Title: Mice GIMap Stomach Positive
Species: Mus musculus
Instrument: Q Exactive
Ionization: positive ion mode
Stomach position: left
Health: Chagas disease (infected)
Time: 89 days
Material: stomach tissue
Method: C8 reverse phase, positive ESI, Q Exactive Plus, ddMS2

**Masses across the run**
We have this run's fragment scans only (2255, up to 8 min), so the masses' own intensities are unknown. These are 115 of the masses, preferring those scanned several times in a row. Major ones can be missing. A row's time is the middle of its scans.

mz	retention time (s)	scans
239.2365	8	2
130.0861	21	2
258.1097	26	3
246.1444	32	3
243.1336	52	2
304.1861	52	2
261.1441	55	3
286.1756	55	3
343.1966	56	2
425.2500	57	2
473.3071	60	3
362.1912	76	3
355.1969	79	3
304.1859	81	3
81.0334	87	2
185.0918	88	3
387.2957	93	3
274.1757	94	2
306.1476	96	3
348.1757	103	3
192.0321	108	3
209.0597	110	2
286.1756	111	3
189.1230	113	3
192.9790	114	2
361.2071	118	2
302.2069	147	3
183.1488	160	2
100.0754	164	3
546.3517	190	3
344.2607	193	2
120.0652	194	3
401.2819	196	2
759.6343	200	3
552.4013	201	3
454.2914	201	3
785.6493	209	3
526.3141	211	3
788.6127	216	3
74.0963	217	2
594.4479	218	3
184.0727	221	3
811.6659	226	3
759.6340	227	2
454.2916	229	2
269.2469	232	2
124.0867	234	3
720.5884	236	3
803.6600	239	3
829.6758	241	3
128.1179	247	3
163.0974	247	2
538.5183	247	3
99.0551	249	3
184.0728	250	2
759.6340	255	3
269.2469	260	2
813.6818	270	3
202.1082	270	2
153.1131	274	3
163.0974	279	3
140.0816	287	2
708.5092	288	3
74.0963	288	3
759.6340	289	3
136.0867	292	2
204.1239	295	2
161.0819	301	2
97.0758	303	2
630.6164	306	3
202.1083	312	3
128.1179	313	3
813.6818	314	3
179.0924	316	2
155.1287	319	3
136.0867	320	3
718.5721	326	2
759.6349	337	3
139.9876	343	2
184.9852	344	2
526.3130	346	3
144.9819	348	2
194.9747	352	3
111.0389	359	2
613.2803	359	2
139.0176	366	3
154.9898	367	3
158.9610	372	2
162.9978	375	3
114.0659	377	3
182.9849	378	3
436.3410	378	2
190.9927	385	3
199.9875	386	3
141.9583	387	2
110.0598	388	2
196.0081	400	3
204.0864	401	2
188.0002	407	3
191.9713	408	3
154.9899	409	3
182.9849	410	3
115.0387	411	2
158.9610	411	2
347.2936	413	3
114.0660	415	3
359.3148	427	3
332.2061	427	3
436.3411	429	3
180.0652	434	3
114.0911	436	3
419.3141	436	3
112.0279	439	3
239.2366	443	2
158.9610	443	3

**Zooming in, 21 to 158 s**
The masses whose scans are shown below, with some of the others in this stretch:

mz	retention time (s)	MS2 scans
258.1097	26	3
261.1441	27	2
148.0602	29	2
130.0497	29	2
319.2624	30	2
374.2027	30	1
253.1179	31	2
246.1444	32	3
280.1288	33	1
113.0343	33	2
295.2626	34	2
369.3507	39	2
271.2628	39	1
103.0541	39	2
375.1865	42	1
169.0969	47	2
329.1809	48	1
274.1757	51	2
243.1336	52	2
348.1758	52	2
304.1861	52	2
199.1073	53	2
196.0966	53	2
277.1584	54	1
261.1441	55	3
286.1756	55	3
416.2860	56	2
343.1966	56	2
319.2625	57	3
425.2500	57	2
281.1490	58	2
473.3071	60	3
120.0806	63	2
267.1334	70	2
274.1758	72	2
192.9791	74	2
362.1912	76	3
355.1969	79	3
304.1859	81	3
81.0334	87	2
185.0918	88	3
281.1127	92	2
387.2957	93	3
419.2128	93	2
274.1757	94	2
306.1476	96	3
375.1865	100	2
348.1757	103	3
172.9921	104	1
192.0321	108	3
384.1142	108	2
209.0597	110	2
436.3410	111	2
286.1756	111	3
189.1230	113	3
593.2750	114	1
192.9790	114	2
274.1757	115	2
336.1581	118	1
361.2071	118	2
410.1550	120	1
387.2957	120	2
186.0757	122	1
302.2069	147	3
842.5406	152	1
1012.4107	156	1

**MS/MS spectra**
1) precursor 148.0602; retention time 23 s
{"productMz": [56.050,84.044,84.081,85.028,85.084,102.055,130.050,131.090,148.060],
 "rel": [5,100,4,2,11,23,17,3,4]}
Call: Putatively glutamic acid (C5H9NO4, [M+H]+): NC(CCC(=O)O)C(=O)O.
Peaks:
  m/z 56.050 C3H6N+ loss of C2H4O4
  m/z 84.044 C4H6NO+ loss of CH2O2 + H2O
  m/z 85.028 C4H5O2+ loss of CH5NO2
  m/z 102.055 C4H8NO2+ loss of CH2O2
  m/z 130.050 C5H8NO3+ loss of H2O
  m/z 148.060 C5H10NO4+ (precursor)

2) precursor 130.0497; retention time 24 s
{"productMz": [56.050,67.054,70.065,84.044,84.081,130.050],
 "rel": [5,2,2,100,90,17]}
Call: Appears at about the same time as scan 1, and together they fit one molecule, C5H9NO4, as [M+H]+ there and [M+H-H2O]+ here. So this ion is probably C5H8NO3+.
Peaks:
  m/z 56.050 C3H6N+ loss of C2H2O3
  m/z 84.044 C4H6NO+ loss of CH2O2
  m/z 130.050 C5H8NO3+ (precursor)

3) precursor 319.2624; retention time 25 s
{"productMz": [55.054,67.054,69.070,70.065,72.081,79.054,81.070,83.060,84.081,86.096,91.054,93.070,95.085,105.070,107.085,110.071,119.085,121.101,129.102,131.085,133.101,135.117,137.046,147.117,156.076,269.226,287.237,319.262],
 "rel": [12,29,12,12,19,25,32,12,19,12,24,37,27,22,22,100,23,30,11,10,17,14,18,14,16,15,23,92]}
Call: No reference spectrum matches. No formula scored well. Neutral losses: CH4O to 287.237. Low-mass fragments fit 147.117 C11H15+, 135.117 C10H15+, 133.101 C10H13+, 131.085 C10H11+, 121.101 C9H13+, 119.085 C9H11+, 110.071 C5H8N3+, 107.085 C8H11+, 105.070 C8H9+, 95.085 C7H11+, 93.070 C7H9+, 91.054 C7H7+, 86.096 C5H12N+, 84.081 C5H10N+, 83.060 C4H7N2+, 81.070 C6H9+, 79.054 C6H7+, 72.081 C4H10N+, 70.065 C4H8N+, 69.070 C5H9+, 67.054 C5H7+, 55.054 C4H7+.

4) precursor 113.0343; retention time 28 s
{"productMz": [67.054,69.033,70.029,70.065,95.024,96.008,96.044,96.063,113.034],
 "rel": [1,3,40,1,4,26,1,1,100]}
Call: [M+H]+ of C4H4N2O2; a weak lead is Uracil, O=c1cc[nH]c(=O)[nH]1 or something close to it. (p = 0.58).
Possible structures for C4H4N2O2 [M+H]+ (probability):
  Uracil, O=c1cc[nH]c(=O)[nH]1: 0.39
  other: 0.61
Peaks:
  m/z 70.029 C3H4NO+ loss of HNCO
  m/z 95.024 C4H3N2O+ loss of H2O
  m/z 96.008 C4H2NO2+ loss of NH3
  m/z 113.034 C4H5N2O2+ (precursor)

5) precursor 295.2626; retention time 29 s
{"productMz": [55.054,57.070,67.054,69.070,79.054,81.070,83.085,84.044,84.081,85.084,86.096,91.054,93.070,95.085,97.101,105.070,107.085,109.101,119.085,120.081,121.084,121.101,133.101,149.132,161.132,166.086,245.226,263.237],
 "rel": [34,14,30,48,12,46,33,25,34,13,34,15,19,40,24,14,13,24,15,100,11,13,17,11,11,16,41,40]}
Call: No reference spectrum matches. No formula scored well. Neutral losses: CH4O to 263.237. Low-mass fragments fit 149.132 C11H17+, 121.101 C9H13+, 109.101 C8H13+, 107.085 C8H11+, 97.101 C7H13+, 95.085 C7H11+, 93.070 C7H9+, 91.054 C7H7+, 86.096 C5H12N+, 84.081 C5H10N+, 84.044 C4H6NO+, 83.085 C6H11+, 81.070 C6H9+, 79.054 C6H7+, 69.070 C5H9+, 67.054 C5H7+, 57.070 C4H9+, 55.054 C4H7+.

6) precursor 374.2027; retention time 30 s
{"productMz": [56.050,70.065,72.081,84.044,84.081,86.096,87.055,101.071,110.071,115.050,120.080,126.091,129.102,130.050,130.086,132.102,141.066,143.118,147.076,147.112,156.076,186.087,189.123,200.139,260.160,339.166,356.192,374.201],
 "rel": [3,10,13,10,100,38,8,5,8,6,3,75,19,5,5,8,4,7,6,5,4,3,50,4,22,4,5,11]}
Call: Likely formula C15H27N5O6 ([M+H]+, ion C15H28N5O6+). (p = 0.97). Likely class: Polypeptides.
Peaks:
  m/z 70.065 C4H8N+
  m/z 72.081 C4H10N+
  m/z 84.044 C4H6NO+
  m/z 84.081 C5H10N+
  m/z 86.096 C5H12N+
  m/z 87.055 C3H7N2O+
  m/z 101.071 C4H9N2O+
  m/z 110.071 C5H8N3+
  m/z 115.050 C4H7N2O2+
  m/z 126.091 C7H12NO+
  m/z 129.102 C6H13N2O+
  m/z 130.050 C5H8NO3+
  m/z 130.086 C6H12NO2+
  m/z 132.102 C6H14NO2+
  m/z 143.118 C7H15N2O+
  m/z 147.076 C5H11N2O3+
  m/z 147.112 C6H15N2O2+
  m/z 189.123 C8H17N2O3+
  m/z 200.139 C9H18N3O2+
  m/z 260.160 C11H22N3O4+
  m/z 356.192 C15H26N5O5+ loss of H2O
  m/z 374.201 C15H28N5O6+ (precursor)

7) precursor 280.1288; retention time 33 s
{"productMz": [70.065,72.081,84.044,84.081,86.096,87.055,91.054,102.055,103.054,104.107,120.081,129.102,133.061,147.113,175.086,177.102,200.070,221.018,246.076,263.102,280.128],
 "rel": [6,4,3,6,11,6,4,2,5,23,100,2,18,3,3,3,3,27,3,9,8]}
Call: [M+H]+ of C13H17N3O4; a weak lead is asparaginyl-phenylalanine, NC(=O)CC(N)C(=O)NC(Cc1ccccc1)C(=O)O or something close to it. (p = 0.67). Likely class: Carboxylic acids and derivatives.
Peaks:
  m/z 70.065 C4H8N+
  m/z 84.081 C5H10N+
  m/z 86.096 C5H12N+
  m/z 87.055 C3H7N2O+
  m/z 103.054 C8H7+
  m/z 104.107 C5H14NO+
  m/z 120.081 C8H10N+
  m/z 133.061 C4H9N2O3+
  m/z 263.102 C13H15N2O4+ loss of NH3
  m/z 280.128 C13H18N3O4+ (precursor)

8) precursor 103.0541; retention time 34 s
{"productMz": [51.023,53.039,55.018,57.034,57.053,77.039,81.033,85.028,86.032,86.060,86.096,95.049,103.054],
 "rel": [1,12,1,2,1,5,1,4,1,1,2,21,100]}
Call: Ion formula C8H7+; adduct and structure open.

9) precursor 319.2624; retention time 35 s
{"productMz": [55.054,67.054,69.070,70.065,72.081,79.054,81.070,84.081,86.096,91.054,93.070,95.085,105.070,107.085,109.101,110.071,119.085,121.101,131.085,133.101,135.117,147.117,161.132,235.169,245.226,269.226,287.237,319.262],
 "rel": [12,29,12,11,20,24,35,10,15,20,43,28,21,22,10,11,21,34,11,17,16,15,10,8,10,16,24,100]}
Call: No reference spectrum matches. No formula scored well. Neutral losses: CH4O to 287.237. Low-mass fragments fit 161.132 C12H17+, 147.117 C11H15+, 135.117 C10H15+, 133.101 C10H13+, 131.085 C10H11+, 121.101 C9H13+, 119.085 C9H11+, 110.071 C5H8N3+, 109.101 C8H13+, 107.085 C8H11+, 105.070 C8H9+, 95.085 C7H11+, 93.070 C7H9+, 91.054 C7H7+, 86.096 C5H12N+, 84.081 C5H10N+, 81.070 C6H9+, 79.054 C6H7+, 72.081 C4H10N+, 70.065 C4H8N+, 69.070 C5H9+, 67.054 C5H7+, 55.054 C4H7+.

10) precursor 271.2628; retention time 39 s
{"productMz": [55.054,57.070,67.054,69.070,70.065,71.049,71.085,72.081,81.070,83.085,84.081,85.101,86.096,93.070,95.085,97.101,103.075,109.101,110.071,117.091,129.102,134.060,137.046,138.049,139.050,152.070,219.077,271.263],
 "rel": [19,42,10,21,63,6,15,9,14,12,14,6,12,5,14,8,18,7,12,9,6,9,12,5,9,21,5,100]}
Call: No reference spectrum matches. No formula scored well. Low-mass fragments fit 117.091 C6H13O2+, 103.075 C5H11O2+, 97.101 C7H13+, 85.101 C6H13+, 83.085 C6H11+, 71.085 C5H11+, 71.049 C4H7O+, 70.065 C4H8N+, 69.070 C5H9+, 67.054 C5H7+, 57.070 C4H9+, 55.054 C4H7+.

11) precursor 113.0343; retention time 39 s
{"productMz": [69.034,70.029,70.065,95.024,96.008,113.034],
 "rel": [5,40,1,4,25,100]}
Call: [M+H]+ of C4H4N2O2; a weak lead is Uracil, O=c1cc[nH]c(=O)[nH]1 or something close to it. (p = 0.58).
Possible structures for C4H4N2O2 [M+H]+ (probability):
  Uracil, O=c1cc[nH]c(=O)[nH]1: 0.40
  other: 0.60
Peaks:
  m/z 70.029 C3H4NO+ loss of HNCO
  m/z 95.024 C4H3N2O+ loss of H2O
  m/z 96.008 C4H2NO2+ loss of NH3
  m/z 113.034 C4H5N2O2+ (precursor)

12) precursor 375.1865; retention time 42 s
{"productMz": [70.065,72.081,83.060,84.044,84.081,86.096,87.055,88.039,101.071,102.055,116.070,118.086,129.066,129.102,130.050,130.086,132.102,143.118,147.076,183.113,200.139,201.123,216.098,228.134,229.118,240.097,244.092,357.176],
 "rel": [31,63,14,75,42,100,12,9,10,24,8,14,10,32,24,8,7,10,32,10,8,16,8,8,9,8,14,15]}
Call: [M+H]+ of C15H26N4O7; a weak lead is Asn-Glu-Ile, CCC(C)C(NC(=O)C(CCC(=O)O)NC(=O)C(N)CC(N)=O)C(=O)O or something close to it. (p = 0.51).
Peaks:
  m/z 70.065 C4H8N+
  m/z 72.081 C4H10N+
  m/z 83.060 C4H7N2+
  m/z 84.044 C4H6NO+
  m/z 84.081 C5H10N+
  m/z 86.096 C5H12N+
  m/z 87.055 C3H7N2O+
  m/z 88.039 C3H6NO2+
  m/z 101.071 C4H9N2O+
  m/z 102.055 C4H8NO2+
  m/z 116.070 C5H10NO2+
  m/z 118.086 C5H12NO2+
  m/z 129.066 C5H9N2O2+
  m/z 129.102 C6H13N2O+
  m/z 130.050 C5H8NO3+
  m/z 130.086 C6H12NO2+
  m/z 132.102 C6H14NO2+
  m/z 143.118 C7H15N2O+
  m/z 147.076 C5H11N2O3+
  m/z 183.113 C9H15N2O2+
  m/z 200.139 C9H18N3O2+
  m/z 201.123 C9H17N2O3+
  m/z 216.098 C8H14N3O4+
  m/z 228.134 C10H18N3O3+
  m/z 229.118 C10H17N2O4+
  m/z 240.097 C10H14N3O4+
  m/z 244.092 C9H14N3O5+
  m/z 357.176 C15H25N4O6+ loss of H2O

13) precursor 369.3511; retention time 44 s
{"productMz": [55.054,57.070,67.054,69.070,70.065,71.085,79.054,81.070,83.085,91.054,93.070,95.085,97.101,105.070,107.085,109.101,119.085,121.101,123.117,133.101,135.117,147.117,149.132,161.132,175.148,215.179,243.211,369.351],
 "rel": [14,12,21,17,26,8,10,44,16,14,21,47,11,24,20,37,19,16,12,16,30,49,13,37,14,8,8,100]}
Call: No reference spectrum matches. No formula scored well. Low-mass fragments fit 161.132 C12H17+, 149.132 C11H17+, 147.117 C11H15+, 135.117 C10H15+, 133.101 C10H13+, 123.117 C9H15+, 121.101 C9H13+, 119.085 C9H11+, 109.101 C8H13+, 107.085 C8H11+, 105.070 C8H9+, 97.101 C7H13+, 95.085 C7H11+, 93.070 C7H9+, 91.054 C7H7+, 83.085 C6H11+, 81.070 C6H9+, 79.054 C6H7+, 71.085 C5H11+, 70.065 C4H8N+, 69.070 C5H9+, 67.054 C5H7+, 57.070 C4H9+, 55.054 C4H7+.

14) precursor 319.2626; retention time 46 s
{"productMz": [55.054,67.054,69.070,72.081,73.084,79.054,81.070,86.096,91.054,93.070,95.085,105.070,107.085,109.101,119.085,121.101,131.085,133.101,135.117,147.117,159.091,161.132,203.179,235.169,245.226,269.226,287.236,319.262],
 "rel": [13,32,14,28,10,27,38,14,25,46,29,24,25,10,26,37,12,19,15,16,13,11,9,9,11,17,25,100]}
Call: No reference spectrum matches. No formula scored well. Neutral losses: CH4O to 287.236. Low-mass fragments fit 161.132 C12H17+, 147.117 C11H15+, 135.117 C10H15+, 133.101 C10H13+, 131.085 C10H11+, 121.101 C9H13+, 119.085 C9H11+, 109.101 C8H13+, 107.085 C8H11+, 105.070 C8H9+, 95.085 C7H11+, 93.070 C7H9+, 91.054 C7H7+, 86.096 C5H12N+, 81.070 C6H9+, 79.054 C6H7+, 72.081 C4H10N+, 69.070 C5H9+, 67.054 C5H7+, 55.054 C4H7+.

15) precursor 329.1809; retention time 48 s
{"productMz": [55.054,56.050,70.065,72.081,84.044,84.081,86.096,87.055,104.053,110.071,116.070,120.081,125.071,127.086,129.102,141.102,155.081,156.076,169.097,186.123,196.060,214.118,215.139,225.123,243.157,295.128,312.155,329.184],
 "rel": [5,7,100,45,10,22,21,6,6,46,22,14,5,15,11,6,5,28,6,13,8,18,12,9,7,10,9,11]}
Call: [M+H]+ of C14H24N4O5; a weak lead is Val-Asn-Pro, CC(C)C(N)C(=O)NC(CC(N)=O)C(=O)N1CCCC1C(=O)O or something close to it. (p = 0.64).
Peaks:
  m/z 55.054 C4H7+
  m/z 56.050 C3H6N+
  m/z 70.065 C4H8N+
  m/z 72.081 C4H10N+
  m/z 84.044 C4H6NO+
  m/z 84.081 C5H10N+
  m/z 86.096 C5H12N+
  m/z 87.055 C3H7N2O+
  m/z 110.071 C5H8N3+
  m/z 116.070 C5H10NO2+
  m/z 120.081 C8H10N+
  m/z 125.071 C6H9N2O+
  m/z 127.086 C6H11N2O+
  m/z 129.102 C6H13N2O+
  m/z 141.102 C7H13N2O+
  m/z 155.081 C7H11N2O2+
  m/z 156.076 C6H10N3O2+
  m/z 169.097 C8H13N2O2+
  m/z 186.123 C8H16N3O2+
  m/z 196.060 C9H10NO4+
  m/z 214.118 C9H16N3O3+
  m/z 215.139 C10H19N2O3+
  m/z 225.123 C11H17N2O3+
  m/z 312.155 C14H22N3O5+ loss of NH3
  m/z 329.184 C14H25N4O5+ (precursor)

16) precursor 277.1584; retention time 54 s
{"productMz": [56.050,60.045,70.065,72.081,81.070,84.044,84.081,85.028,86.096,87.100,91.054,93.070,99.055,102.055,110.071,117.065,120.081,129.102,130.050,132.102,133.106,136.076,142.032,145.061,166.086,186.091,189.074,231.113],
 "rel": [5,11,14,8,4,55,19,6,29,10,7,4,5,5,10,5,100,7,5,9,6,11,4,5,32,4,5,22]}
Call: Best ion formula, uncertain: C11H22N3O5+. The selected precursor is its M+1 isotope peak. (p = 0.57)

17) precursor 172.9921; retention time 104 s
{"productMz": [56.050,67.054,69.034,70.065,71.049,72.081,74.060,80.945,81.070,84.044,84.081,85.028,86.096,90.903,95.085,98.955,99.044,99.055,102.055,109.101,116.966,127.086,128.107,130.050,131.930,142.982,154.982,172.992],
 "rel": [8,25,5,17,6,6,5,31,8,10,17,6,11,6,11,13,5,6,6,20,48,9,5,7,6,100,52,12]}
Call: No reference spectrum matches. No formula scored well. Neutral losses: H2O to 154.982, CH2O to 142.982. Low-mass fragments fit 85.028 C4H5O2+, 69.034 C4H5O+.

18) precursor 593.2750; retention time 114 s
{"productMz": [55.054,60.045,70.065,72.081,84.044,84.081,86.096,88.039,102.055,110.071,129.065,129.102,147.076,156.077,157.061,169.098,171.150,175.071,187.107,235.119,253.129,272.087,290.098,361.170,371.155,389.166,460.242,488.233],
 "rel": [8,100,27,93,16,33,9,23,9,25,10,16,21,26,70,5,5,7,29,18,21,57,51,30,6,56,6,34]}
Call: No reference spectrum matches. No formula scored well. Low-mass fragments fit 157.061 C6H9N2O3+, 156.077 C6H10N3O2+, 147.076 C5H11N2O3+, 129.102 C6H13N2O+, 129.065 C5H9N2O2+, 110.071 C5H8N3+, 102.055 C4H8NO2+, 88.039 C3H6NO2+, 86.096 C5H12N+, 84.081 C5H10N+, 84.044 C4H6NO+, 72.081 C4H10N+, 70.065 C4H8N+, 60.045 C2H6NO+, 55.054 C4H7+.

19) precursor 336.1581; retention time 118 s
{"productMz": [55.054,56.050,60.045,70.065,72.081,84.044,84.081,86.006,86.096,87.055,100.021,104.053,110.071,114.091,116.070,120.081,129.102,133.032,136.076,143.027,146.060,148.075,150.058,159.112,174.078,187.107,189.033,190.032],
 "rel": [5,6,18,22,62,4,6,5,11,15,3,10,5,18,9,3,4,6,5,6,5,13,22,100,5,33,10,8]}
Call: [M+H]+ of C13H25N3O5S; a weak lead is Ser-Val-Met, CSCCC(NC(=O)C(NC(=O)C(N)CO)C(C)C)C(=O)O or something close to it. (p = 0.52). Likely class: Carboxylic acids and derivatives.
Possible structures for C13H25N3O5S [M+H]+ (probability):
  Ser-Val-Met, CSCCC(NC(=O)C(NC(=O)C(N)CO)C(C)C)C(=O)O: 0.37
  other: 0.63
Peaks:
  m/z 55.054 C4H7+
  m/z 56.050 C3H6N+
  m/z 60.045 C2H6NO+
  m/z 70.065 C4H8N+
  m/z 72.081 C4H10N+
  m/z 84.044 C4H6NO+
  m/z 84.081 C5H10N+
  m/z 86.006 C3H4NS+
  m/z 86.096 C5H12N+
  m/z 87.055 C3H7N2O+
  m/z 104.053 C4H10NS+
  m/z 110.071 C5H8N3+
  m/z 114.091 C6H12NO+
  m/z 116.070 C5H10NO2+
  m/z 133.032 C5H9O2S+
  m/z 136.076 C8H10NO+
  m/z 143.027 C5H7N2OS+
  m/z 146.060 C9H8NO+
  m/z 148.075 C9H10NO+
  m/z 150.058 C5H12NO2S+
  m/z 159.112 C7H15N2O2+
  m/z 187.107 C8H15N2O3+
  m/z 189.033 C6H9N2O3S+
  m/z 190.032 C10H8NOS+

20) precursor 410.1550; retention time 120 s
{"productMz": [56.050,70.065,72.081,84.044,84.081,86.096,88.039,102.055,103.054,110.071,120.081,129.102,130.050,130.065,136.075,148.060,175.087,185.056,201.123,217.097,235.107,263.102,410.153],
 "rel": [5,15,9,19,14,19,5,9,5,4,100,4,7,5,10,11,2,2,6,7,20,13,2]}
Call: [M+H]+ of C18H23N3O8; a weak lead is Asp-Phe-Glu, NC(CC(=O)O)C(=O)NC(Cc1ccccc1)C(=O)NC(CCC(=O)O)C(=O)O or something close to it. (p = 0.52).
Possible structures for C18H23N3O8 [M+H]+ (probability):
  Asp-Phe-Glu, NC(CC(=O)O)C(=O)NC(Cc1ccccc1)C(=O)NC(CCC(=O)O)C(=O)O: 0.41
  other: 0.59
Peaks:
  m/z 56.050 C3H6N+
  m/z 70.065 C4H8N+
  m/z 72.081 C4H10N+
  m/z 84.044 C4H6NO+
  m/z 84.081 C5H10N+
  m/z 86.096 C5H12N+
  m/z 88.039 C3H6NO2+
  m/z 102.055 C4H8NO2+
  m/z 103.054 C8H7+
  m/z 110.071 C5H8N3+
  m/z 120.081 C8H10N+
  m/z 129.102 C6H13N2O+
  m/z 130.050 C5H8NO3+
  m/z 130.065 C9H8N+
  m/z 136.075 C8H10NO+
  m/z 148.060 C5H10NO4+
  m/z 201.123 C9H17N2O3+
  m/z 217.097 C12H13N2O2+
  m/z 235.107 C12H15N2O3+
  m/z 263.102 C13H15N2O4+
  m/z 410.153 C18H24N3O8+ (precursor)

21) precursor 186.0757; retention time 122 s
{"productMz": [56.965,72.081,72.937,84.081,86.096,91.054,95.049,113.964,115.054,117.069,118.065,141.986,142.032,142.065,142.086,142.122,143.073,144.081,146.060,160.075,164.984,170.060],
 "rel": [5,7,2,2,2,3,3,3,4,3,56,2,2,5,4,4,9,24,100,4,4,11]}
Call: Ion formula C8H12NO4+; adduct and structure open. A better scan would help confirm this. Much of the strong signal is not assigned to this ion.

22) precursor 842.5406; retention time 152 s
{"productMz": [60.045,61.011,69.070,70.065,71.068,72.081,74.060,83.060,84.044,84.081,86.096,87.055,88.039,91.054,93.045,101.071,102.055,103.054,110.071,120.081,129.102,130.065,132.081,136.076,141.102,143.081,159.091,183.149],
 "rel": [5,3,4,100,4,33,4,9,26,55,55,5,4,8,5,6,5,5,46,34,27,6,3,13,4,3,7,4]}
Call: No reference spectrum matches. No formula scored well. Low-mass fragments fit 159.091 C10H11N2+, 136.076 C8H10NO+, 130.065 C9H8N+, 129.102 C6H13N2O+, 120.081 C8H10N+, 110.071 C5H8N3+, 102.055 C4H8NO2+, 101.071 C4H9N2O+, 91.054 C7H7+, 87.055 C3H7N2O+, 86.096 C5H12N+, 84.081 C5H10N+, 84.044 C4H6NO+, 83.060 C4H7N2+, 72.081 C4H10N+, 70.065 C4H8N+.

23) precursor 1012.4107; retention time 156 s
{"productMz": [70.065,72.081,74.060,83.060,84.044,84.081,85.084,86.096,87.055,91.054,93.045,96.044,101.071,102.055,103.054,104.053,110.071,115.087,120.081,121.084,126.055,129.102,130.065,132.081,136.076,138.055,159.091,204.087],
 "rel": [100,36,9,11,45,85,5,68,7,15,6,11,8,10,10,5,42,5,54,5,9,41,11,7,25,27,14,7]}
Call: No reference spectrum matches. No formula scored well. Low-mass fragments fit 159.091 C10H11N2+, 138.055 C7H8NO2+, 136.076 C8H10NO+, 132.081 C9H10N+, 130.065 C9H8N+, 129.102 C6H13N2O+, 126.055 C6H8NO2+, 120.081 C8H10N+, 110.071 C5H8N3+, 103.054 C8H7+, 102.055 C4H8NO2+, 101.071 C4H9N2O+, 96.044 C5H6NO+, 93.045 C5H5N2+, 91.054 C7H7+, 87.055 C3H7N2O+, 86.096 C5H12N+, 84.081 C5H10N+, 84.044 C4H6NO+, 83.060 C4H7N2+, 74.060 C3H8NO+, 72.081 C4H10N+, 70.065 C4H8N+.

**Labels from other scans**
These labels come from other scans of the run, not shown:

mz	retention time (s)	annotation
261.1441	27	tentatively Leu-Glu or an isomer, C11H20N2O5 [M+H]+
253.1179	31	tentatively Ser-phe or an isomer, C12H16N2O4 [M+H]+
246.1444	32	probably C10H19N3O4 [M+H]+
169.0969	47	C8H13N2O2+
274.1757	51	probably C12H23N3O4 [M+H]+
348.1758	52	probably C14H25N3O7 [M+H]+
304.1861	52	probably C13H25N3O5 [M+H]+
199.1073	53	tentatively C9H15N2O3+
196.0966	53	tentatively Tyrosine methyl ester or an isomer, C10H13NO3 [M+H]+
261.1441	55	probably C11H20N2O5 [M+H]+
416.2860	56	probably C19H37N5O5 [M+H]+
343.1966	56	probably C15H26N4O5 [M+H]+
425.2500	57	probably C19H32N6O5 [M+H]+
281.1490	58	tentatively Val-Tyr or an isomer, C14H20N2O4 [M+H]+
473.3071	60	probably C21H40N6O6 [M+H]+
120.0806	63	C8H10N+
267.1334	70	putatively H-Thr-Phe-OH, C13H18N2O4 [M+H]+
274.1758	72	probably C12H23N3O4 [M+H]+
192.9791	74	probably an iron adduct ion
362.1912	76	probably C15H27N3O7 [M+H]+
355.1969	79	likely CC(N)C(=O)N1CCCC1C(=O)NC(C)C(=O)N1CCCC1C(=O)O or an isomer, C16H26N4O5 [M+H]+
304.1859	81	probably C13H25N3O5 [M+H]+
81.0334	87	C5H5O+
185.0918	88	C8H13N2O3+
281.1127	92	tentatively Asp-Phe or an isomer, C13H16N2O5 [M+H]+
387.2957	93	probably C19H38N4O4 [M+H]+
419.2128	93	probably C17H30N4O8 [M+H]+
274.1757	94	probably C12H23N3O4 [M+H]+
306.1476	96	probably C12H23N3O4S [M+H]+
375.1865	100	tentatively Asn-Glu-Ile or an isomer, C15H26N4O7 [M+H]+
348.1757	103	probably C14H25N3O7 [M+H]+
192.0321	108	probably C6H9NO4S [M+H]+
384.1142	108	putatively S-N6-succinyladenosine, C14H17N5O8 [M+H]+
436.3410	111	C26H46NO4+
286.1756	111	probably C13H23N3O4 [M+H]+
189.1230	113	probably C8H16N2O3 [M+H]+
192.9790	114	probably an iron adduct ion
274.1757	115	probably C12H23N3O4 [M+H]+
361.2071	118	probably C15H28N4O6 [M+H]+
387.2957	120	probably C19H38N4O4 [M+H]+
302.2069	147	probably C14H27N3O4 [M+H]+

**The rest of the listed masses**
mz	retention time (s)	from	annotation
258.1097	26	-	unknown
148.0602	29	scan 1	putatively glutamic acid, C5H9NO4 [M+H]+
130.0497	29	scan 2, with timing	probably [M+H-H2O]+ of the molecule that gives 148.0602 (putatively glutamic acid)
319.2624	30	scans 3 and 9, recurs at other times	unknown (perhaps background, or a peak's tail)
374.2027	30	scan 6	probably C15H27N5O6 [M+H]+
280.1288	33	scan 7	tentatively asparaginyl-phenylalanine or an isomer, C13H17N3O4 [M+H]+
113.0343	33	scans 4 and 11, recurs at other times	tentatively Uracil or an isomer, C4H4N2O2 [M+H]+ (perhaps background, or a peak's tail)
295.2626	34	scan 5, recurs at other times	unknown (perhaps background, or a peak's tail)
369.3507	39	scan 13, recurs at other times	unknown (perhaps background, or a peak's tail)
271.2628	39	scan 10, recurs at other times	unknown (perhaps background, or a peak's tail)
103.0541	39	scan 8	probably C8H7+
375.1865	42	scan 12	tentatively Asn-Glu-Ile or an isomer, C15H26N4O7 [M+H]+
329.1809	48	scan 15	tentatively Val-Asn-Pro or an isomer, C14H24N4O5 [M+H]+
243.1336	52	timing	probably [M+H-H2O]+ of the molecule that gives 261.1441 (C11H20N2O5)
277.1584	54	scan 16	perhaps an isotope peak of C11H22N3O5+
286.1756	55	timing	probably [M+H-H2O]+ of the molecule that gives 304.1861 (C13H25N3O5)
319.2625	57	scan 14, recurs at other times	unknown (perhaps background, or a peak's tail)
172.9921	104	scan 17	unknown
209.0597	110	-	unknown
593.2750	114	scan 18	unknown
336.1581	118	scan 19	tentatively Ser-Val-Met or an isomer, C13H25N3O5S [M+H]+
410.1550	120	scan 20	tentatively Asp-Phe-Glu or an isomer, C18H23N3O8 [M+H]+
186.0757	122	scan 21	probably C8H12NO4+ (the spectrum may be mixed)
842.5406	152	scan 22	unknown
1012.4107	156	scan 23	unknown

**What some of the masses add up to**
- At 29 s, 2 masses probably come from one molecule, putatively glutamic acid (C5H9NO4): 148.0602 [M+H]+ and 130.0497 [M+H-H2O]+.
- At 52 s, 2 masses probably come from one molecule, C13H25N3O5: 304.1861 [M+H]+ and 286.1756 [M+H-H2O]+.
- At 55 s, 2 masses probably come from one molecule, C11H20N2O5: 261.1441 [M+H]+ and 243.1336 [M+H-H2O]+.